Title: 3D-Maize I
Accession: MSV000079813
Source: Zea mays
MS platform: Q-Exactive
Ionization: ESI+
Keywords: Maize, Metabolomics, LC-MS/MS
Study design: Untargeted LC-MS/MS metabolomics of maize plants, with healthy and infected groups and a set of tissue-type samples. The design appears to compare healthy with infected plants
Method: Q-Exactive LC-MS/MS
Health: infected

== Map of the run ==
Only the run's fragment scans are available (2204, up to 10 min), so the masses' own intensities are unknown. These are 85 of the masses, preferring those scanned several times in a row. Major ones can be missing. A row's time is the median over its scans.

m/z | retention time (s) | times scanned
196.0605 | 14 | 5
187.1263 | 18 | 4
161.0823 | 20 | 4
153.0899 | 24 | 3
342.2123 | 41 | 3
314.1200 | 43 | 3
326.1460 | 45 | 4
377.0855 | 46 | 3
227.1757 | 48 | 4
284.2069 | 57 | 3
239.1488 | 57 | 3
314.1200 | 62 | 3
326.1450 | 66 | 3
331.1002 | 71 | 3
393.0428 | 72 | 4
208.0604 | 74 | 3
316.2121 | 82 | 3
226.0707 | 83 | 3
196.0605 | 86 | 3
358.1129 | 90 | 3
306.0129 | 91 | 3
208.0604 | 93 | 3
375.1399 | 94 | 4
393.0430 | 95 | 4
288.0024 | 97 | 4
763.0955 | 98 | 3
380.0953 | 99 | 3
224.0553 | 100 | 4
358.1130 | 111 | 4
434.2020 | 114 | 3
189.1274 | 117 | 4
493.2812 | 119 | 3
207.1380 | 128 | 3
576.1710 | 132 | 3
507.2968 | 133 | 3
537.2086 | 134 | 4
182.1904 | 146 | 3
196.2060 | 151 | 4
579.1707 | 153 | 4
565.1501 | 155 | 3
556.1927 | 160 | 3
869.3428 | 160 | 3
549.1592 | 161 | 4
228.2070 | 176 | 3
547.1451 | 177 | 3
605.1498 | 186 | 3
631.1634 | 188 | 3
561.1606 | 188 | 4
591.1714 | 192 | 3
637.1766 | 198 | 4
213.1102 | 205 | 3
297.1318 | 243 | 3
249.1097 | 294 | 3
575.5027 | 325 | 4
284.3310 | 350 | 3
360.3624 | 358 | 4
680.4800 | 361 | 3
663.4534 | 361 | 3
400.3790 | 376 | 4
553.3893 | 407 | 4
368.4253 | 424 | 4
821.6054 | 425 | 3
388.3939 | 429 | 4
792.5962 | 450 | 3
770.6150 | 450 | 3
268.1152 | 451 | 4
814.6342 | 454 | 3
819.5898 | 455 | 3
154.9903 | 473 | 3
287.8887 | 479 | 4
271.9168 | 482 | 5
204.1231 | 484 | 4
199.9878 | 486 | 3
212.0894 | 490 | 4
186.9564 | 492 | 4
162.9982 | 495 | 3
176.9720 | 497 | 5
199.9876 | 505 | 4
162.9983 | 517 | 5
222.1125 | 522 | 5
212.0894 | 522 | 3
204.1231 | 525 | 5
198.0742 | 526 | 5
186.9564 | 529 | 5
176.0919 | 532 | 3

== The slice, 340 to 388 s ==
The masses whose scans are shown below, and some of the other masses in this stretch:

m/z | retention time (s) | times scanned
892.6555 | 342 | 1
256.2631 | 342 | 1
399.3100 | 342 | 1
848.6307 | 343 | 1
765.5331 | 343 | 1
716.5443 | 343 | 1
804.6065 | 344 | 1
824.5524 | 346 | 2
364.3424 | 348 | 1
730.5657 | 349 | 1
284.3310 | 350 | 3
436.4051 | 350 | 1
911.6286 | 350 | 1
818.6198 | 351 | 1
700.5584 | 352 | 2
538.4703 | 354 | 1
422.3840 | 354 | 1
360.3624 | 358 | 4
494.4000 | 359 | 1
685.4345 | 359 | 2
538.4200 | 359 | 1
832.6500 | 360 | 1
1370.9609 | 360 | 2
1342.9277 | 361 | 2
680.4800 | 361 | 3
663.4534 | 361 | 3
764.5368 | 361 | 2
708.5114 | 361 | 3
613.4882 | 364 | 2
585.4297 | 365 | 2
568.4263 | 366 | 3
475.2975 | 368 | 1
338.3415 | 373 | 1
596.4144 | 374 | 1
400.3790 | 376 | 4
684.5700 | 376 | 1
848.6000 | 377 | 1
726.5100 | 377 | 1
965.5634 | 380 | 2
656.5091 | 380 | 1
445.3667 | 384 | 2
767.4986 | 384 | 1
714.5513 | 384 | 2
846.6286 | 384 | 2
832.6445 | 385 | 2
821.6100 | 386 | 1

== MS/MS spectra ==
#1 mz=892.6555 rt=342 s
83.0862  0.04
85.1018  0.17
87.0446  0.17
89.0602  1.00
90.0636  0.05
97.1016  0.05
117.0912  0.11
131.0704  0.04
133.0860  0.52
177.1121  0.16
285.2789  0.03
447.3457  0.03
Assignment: [M+NH4]+ of C44H90O16; a weak lead is CCCCCCCCCCCCCCOCCOCCOCCOCCOCCOCCOCCOCCOCCOCCOCCOCCOCCOCCOCCO or something close to it. Estimated probability 0.52.
Ranked candidates for C44H90O16 [M+NH4]+: CCCCCCCCCCCCCCOCCOCCOCCOCCOCCOCCOCCOCCOCCOCCOCCOCCOCCOCCOCCO: 0.33; other: 0.67
Peaks: 83.0862 C6H11+; 85.1018 C6H13+; 87.0446 C4H7O2+; 89.0602 C4H9O2+; 97.1016 C7H13+; 117.0912 C6H13O2+; 131.0704 C6H11O3+; 133.0860 C6H13O3+; 177.1121 C8H17O4+

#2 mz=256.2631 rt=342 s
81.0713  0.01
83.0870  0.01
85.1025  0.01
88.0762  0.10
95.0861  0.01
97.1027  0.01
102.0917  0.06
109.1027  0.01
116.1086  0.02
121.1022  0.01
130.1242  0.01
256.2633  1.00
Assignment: Ion C16H34NO+, likely [M+H]+ of C16H33NO; structure open. This scan alone may not settle the call. Estimated probability 0.83.
Peaks: 88.0762 C4H10NO+; 95.0861 C7H11+; 102.0917 C5H12NO+; 121.1022 C9H13+; 256.2633 C16H34NO+ precursor

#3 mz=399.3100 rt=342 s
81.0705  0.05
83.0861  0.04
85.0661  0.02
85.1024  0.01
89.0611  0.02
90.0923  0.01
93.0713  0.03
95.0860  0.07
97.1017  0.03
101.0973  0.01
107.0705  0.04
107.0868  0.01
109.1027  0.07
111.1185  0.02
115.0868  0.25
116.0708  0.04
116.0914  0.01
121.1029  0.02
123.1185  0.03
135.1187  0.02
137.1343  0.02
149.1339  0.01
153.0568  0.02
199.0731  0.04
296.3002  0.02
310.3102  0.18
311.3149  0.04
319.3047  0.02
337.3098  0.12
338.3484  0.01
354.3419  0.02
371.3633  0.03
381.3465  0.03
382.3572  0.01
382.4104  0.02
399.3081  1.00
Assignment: Best ion formula, uncertain: C21H44NaO5+. Another ion of the same compound would help confirm this.

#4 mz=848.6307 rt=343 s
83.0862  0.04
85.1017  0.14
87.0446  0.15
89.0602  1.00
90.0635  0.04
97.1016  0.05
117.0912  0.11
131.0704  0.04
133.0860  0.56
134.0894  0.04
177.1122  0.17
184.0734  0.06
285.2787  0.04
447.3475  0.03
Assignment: Ion C42H90NO15+, likely [M+NH4]+ of C42H86O15; structure open. Estimated probability 0.78. Likely class: Organooxygen compounds.
Ranked candidates for C42H86O15 [M+NH4]+: CCCCCCCCCCCCCCOCCOCCOCCOCCOCCOCCOCCOCCOCCOCCOCCOCCOCCOCCO: 0.47; other: 0.53
Peaks: 83.0862 C6H11+; 85.1017 C6H13+; 87.0446 C4H7O2+; 89.0602 C4H9O2+; 97.1016 C7H13+; 117.0912 C6H13O2+; 131.0704 C6H11O3+; 133.0860 C6H13O3+; 177.1122 C8H17O4+

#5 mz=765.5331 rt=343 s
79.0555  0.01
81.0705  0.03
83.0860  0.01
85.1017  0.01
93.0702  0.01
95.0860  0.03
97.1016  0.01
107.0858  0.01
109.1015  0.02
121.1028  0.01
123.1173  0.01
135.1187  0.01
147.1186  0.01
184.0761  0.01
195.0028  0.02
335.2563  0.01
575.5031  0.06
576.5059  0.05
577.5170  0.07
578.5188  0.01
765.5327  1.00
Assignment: [M+Na]+ of C38H78O13; a weak lead is CCCCCCCCCCCCCCOCCOCCOCCOCCOCCOCCOCCOCCOCCOCCOCCOCCO or something close to it. Another ion of the same compound would help confirm this. Estimated probability 0.57.
Peaks: 81.0705 C6H9+; 83.0860 C6H11+; 85.1017 C6H13+; 93.0702 C7H9+; 95.0860 C7H11+; 97.1016 C7H13+; 107.0858 C8H11+; 109.1015 C8H13+; 123.1173 C9H15+; 765.5327 C38H78NaO13+ precursor

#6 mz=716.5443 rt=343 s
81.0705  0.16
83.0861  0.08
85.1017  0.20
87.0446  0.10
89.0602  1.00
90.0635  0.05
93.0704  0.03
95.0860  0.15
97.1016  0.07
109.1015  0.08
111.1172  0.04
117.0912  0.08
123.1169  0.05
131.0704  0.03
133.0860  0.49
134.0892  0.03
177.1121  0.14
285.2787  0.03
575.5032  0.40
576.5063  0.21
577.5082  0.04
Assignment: Low-mass fragments fit 133.0860 C6H13O3+, 117.0912 C6H13O2+, 109.1015 C8H13+, 97.1016 C7H13+, 95.0860 C7H11+, 89.0602 C4H9O2+, 87.0446 C4H7O2+, 85.1017 C6H13+, 83.0861 C6H11+, 81.0705 C6H9+. Often a marker: 133.0860 (polyethylene glycol unit), 89.0602 (polyethylene glycol unit); isomers are possible. Formula: undetermined. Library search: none.

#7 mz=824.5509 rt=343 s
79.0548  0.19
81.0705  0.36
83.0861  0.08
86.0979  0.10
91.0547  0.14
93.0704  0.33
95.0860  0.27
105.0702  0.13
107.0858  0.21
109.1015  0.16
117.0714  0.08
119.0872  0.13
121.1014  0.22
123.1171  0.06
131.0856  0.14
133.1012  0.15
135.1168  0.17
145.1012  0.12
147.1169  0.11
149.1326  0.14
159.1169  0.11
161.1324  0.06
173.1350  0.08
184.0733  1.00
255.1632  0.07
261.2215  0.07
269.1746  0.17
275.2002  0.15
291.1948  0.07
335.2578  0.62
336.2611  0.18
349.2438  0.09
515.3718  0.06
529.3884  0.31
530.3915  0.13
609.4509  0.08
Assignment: Low-mass fragments fit 161.1324 C12H17+, 159.1169 C12H15+, 149.1326 C11H17+, 147.1169 C11H15+, 145.1012 C11H13+, 135.1168 C10H15+, 133.1012 C10H13+, 131.0856 C10H11+, 123.1171 C9H15+, 121.1014 C9H13+, 109.1015 C8H13+, 107.0858 C8H11+, 105.0702 C8H9+, 95.0860 C7H11+, 93.0704 C7H9+, 91.0547 C7H7+, 83.0861 C6H11+, 81.0705 C6H9+, 79.0548 C6H7+. Formula: undetermined. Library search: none.

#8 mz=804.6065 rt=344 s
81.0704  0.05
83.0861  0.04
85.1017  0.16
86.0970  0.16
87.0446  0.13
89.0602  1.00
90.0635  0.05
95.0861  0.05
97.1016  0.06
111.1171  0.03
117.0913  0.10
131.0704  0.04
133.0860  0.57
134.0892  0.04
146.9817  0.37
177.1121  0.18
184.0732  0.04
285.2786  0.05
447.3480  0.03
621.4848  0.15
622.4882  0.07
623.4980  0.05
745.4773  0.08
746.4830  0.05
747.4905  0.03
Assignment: Ion C40H86NO14+, likely [M+NH4]+ of C40H82O14; structure open. Estimated probability 0.85. Likely class: Organooxygen compounds. This scan alone may not settle the call.
Ranked candidates for C40H82O14 [M+NH4]+: CCCCCCCCCCCCCCOCCOCCOCCOCCOCCOCCOCCOCCOCCOCCOCCOCCOCCO: 0.40; other: 0.60
Peaks: 81.0704 C6H9+; 83.0861 C6H11+; 85.1017 C6H13+; 87.0446 C4H7O2+; 89.0602 C4H9O2+; 95.0861 C7H11+; 97.1016 C7H13+; 117.0913 C6H13O2+; 133.0860 C6H13O3+; 177.1121 C8H17O4+; 285.2786 C18H37O2+

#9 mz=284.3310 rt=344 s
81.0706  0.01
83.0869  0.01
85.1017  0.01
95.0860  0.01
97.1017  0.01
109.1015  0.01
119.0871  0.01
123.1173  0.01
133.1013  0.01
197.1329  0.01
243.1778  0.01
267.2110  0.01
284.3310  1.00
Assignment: Composition C19H42N+; not identified further. This scan alone may not settle the call.

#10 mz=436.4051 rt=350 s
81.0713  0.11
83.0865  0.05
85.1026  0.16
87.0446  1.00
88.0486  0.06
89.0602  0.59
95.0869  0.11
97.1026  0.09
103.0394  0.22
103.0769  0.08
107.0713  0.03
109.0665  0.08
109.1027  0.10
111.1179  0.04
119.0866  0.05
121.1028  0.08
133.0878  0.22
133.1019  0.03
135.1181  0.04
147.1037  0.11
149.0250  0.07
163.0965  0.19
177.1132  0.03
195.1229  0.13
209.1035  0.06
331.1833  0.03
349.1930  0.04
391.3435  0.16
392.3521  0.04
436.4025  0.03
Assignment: Low-mass fragments fit 103.0394 C4H7O3+, 89.0602 C4H9O2+, 87.0446 C4H7O2+. Often a marker: 89.0602 (polyethylene glycol unit); isomers are possible. Formula: undetermined. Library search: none.

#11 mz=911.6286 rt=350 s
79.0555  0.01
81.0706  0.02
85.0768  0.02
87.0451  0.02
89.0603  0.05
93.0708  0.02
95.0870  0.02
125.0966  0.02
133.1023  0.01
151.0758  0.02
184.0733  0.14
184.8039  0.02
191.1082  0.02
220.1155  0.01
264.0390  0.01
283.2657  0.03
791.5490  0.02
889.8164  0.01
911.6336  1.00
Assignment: Low-mass fragments fit 125.0966 C8H13O+, 89.0603 C4H9O2+, 85.0768 C4H9N2+, 81.0706 C6H9+. Often a marker: 89.0603 (polyethylene glycol unit); isomers are possible. Formula: undetermined. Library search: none.

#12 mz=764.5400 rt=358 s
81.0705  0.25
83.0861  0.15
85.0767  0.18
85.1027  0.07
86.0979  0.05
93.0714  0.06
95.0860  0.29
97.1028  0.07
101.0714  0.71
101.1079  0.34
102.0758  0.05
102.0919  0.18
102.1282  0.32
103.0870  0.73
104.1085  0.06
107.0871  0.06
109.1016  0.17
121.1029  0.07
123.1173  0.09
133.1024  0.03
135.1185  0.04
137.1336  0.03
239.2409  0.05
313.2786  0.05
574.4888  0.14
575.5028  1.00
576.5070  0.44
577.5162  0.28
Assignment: Formula only (level 4): ion C40H79NO10P+; adduct uncertain.
Peaks: 81.0705 C6H9+; 83.0861 C6H11+; 95.0860 C7H11+; 102.0919 C5H12NO+; 102.1282 C6H16N+; 109.1016 C8H13+; 123.1173 C9H15+; 575.5028 C37H67O4+

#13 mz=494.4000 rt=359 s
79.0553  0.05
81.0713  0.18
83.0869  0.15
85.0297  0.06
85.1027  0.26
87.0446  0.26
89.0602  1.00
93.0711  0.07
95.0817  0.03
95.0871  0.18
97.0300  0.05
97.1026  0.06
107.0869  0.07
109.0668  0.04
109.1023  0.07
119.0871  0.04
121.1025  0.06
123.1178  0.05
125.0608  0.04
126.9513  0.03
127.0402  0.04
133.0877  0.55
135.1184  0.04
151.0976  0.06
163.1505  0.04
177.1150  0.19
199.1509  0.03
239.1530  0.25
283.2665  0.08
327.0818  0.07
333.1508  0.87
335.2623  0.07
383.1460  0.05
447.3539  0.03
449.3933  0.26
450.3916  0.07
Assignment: Low-mass fragments fit 89.0602 C4H9O2+, 87.0446 C4H7O2+. Often a marker: 89.0602 (polyethylene glycol unit); isomers are possible. Formula: undetermined. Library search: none.

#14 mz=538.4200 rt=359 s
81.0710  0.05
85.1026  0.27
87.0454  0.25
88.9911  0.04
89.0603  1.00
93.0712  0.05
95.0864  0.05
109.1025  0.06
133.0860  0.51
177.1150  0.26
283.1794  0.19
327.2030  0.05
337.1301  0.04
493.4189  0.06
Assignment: Low-mass fragments fit 133.0860 C6H13O3+, 95.0864 C7H11+, 89.0603 C4H9O2+. Often a marker: 133.0860 (polyethylene glycol unit), 89.0603 (polyethylene glycol unit); isomers are possible. Formula: undetermined. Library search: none.

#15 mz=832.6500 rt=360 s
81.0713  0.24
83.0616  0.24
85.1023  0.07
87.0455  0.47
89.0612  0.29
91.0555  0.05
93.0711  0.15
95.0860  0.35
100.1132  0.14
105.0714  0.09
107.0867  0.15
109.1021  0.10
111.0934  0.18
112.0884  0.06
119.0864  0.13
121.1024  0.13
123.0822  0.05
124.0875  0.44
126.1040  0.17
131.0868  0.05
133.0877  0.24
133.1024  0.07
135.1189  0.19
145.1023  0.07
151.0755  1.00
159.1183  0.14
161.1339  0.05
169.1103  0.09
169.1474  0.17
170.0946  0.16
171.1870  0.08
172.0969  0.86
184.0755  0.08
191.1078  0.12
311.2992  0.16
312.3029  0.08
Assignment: Low-mass fragments fit 119.0864 C9H11+, 109.1021 C8H13+, 95.0860 C7H11+. Formula: undetermined. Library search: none.

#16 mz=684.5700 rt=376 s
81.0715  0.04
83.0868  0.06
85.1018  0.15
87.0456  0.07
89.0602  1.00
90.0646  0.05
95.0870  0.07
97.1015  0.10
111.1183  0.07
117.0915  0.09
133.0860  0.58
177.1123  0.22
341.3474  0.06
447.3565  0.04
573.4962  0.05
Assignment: Low-mass fragments fit 133.0860 C6H13O3+, 117.0915 C6H13O2+, 97.1015 C7H13+, 89.0602 C4H9O2+, 85.1018 C6H13+. Often a marker: 133.0860 (polyethylene glycol unit), 89.0602 (polyethylene glycol unit); isomers are possible. Formula: undetermined. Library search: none.

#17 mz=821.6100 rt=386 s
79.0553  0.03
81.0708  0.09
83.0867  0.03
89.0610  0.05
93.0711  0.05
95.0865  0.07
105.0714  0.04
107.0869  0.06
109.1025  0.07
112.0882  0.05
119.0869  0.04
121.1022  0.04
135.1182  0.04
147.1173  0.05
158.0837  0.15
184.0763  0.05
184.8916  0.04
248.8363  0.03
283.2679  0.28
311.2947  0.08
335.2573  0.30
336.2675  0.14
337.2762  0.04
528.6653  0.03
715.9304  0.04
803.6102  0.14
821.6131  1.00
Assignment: Best ion formula, uncertain: C46H86NaO10+. Another ion of the same compound would help confirm this.

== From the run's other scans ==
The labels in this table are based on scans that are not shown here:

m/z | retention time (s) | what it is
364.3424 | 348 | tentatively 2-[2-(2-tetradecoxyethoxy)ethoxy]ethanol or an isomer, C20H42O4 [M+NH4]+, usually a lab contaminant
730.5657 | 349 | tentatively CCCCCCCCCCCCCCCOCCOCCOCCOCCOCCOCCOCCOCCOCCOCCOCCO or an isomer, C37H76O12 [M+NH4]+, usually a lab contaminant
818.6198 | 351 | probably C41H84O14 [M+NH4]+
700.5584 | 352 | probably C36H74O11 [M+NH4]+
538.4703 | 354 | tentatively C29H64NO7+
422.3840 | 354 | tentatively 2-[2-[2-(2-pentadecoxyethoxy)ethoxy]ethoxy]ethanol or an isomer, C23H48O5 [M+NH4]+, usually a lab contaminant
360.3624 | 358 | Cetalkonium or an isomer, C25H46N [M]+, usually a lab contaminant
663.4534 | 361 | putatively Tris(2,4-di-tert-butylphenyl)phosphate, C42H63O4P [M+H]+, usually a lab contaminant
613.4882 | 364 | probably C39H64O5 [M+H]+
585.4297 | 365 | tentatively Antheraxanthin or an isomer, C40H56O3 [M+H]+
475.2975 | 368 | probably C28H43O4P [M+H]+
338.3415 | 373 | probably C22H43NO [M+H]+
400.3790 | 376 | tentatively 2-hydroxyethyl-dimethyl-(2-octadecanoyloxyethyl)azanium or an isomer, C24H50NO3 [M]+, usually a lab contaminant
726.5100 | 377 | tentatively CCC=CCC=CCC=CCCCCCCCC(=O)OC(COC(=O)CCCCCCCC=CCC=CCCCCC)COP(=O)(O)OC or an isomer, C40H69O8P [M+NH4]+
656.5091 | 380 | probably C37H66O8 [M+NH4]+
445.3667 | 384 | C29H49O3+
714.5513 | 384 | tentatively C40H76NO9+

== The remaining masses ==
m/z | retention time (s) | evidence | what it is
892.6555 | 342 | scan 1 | tentatively CCCCCCCCCCCCCCOCCOCCOCCOCCOCCOCCOCCOCCOCCOCCOCCOCCOCCOCCOCCO or an isomer, C44H90O16 [M+NH4]+, usually a lab contaminant
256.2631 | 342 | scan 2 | probably C16H33NO [M+H]+
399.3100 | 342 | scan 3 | tentatively C21H44NaO5+
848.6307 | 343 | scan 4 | probably C42H86O15 [M+NH4]+
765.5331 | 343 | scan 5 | tentatively CCCCCCCCCCCCCCOCCOCCOCCOCCOCCOCCOCCOCCOCCOCCOCCOCCO or an isomer, C38H78O13 [M+Na]+, usually a lab contaminant
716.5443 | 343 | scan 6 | not assigned
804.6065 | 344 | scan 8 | probably C40H82O14 [M+NH4]+
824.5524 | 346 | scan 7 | not assigned
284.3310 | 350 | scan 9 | probably C19H42N+
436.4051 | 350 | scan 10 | not assigned
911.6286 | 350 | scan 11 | not assigned
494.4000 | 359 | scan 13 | not assigned
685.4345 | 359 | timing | probably [M+Na]+ of the molecule that gives 663.4534 (putatively Tris(2,4-di-tert-butylphenyl)phosphate), usually a lab contaminant
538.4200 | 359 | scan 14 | not assigned
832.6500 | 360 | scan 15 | not assigned
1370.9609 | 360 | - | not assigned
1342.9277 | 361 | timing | probably [2M+NH4]+ of the molecule that gives 663.4534 (putatively Tris(2,4-di-tert-butylphenyl)phosphate), usually a lab contaminant
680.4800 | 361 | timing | probably [M+NH4]+ of the molecule that gives 663.4534 (putatively Tris(2,4-di-tert-butylphenyl)phosphate), usually a lab contaminant
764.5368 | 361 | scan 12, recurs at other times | C40H79NO10P+ (perhaps background, or a peak's tail)
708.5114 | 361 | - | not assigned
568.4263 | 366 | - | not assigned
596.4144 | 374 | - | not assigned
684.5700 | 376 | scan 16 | not assigned
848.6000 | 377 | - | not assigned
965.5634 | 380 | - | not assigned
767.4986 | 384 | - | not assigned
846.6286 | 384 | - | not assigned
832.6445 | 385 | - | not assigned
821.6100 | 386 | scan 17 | tentatively C46H86NaO10+

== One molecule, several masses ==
- At 361 s, 4 masses probably come from one molecule, putatively Tris(2,4-di-tert-butylphenyl)phosphate (C42H63O4P), usually a lab contaminant: 663.4534 [M+H]+, 685.4345 [M+Na]+, 680.4800 [M+NH4]+ and 1342.9277 [2M+NH4]+.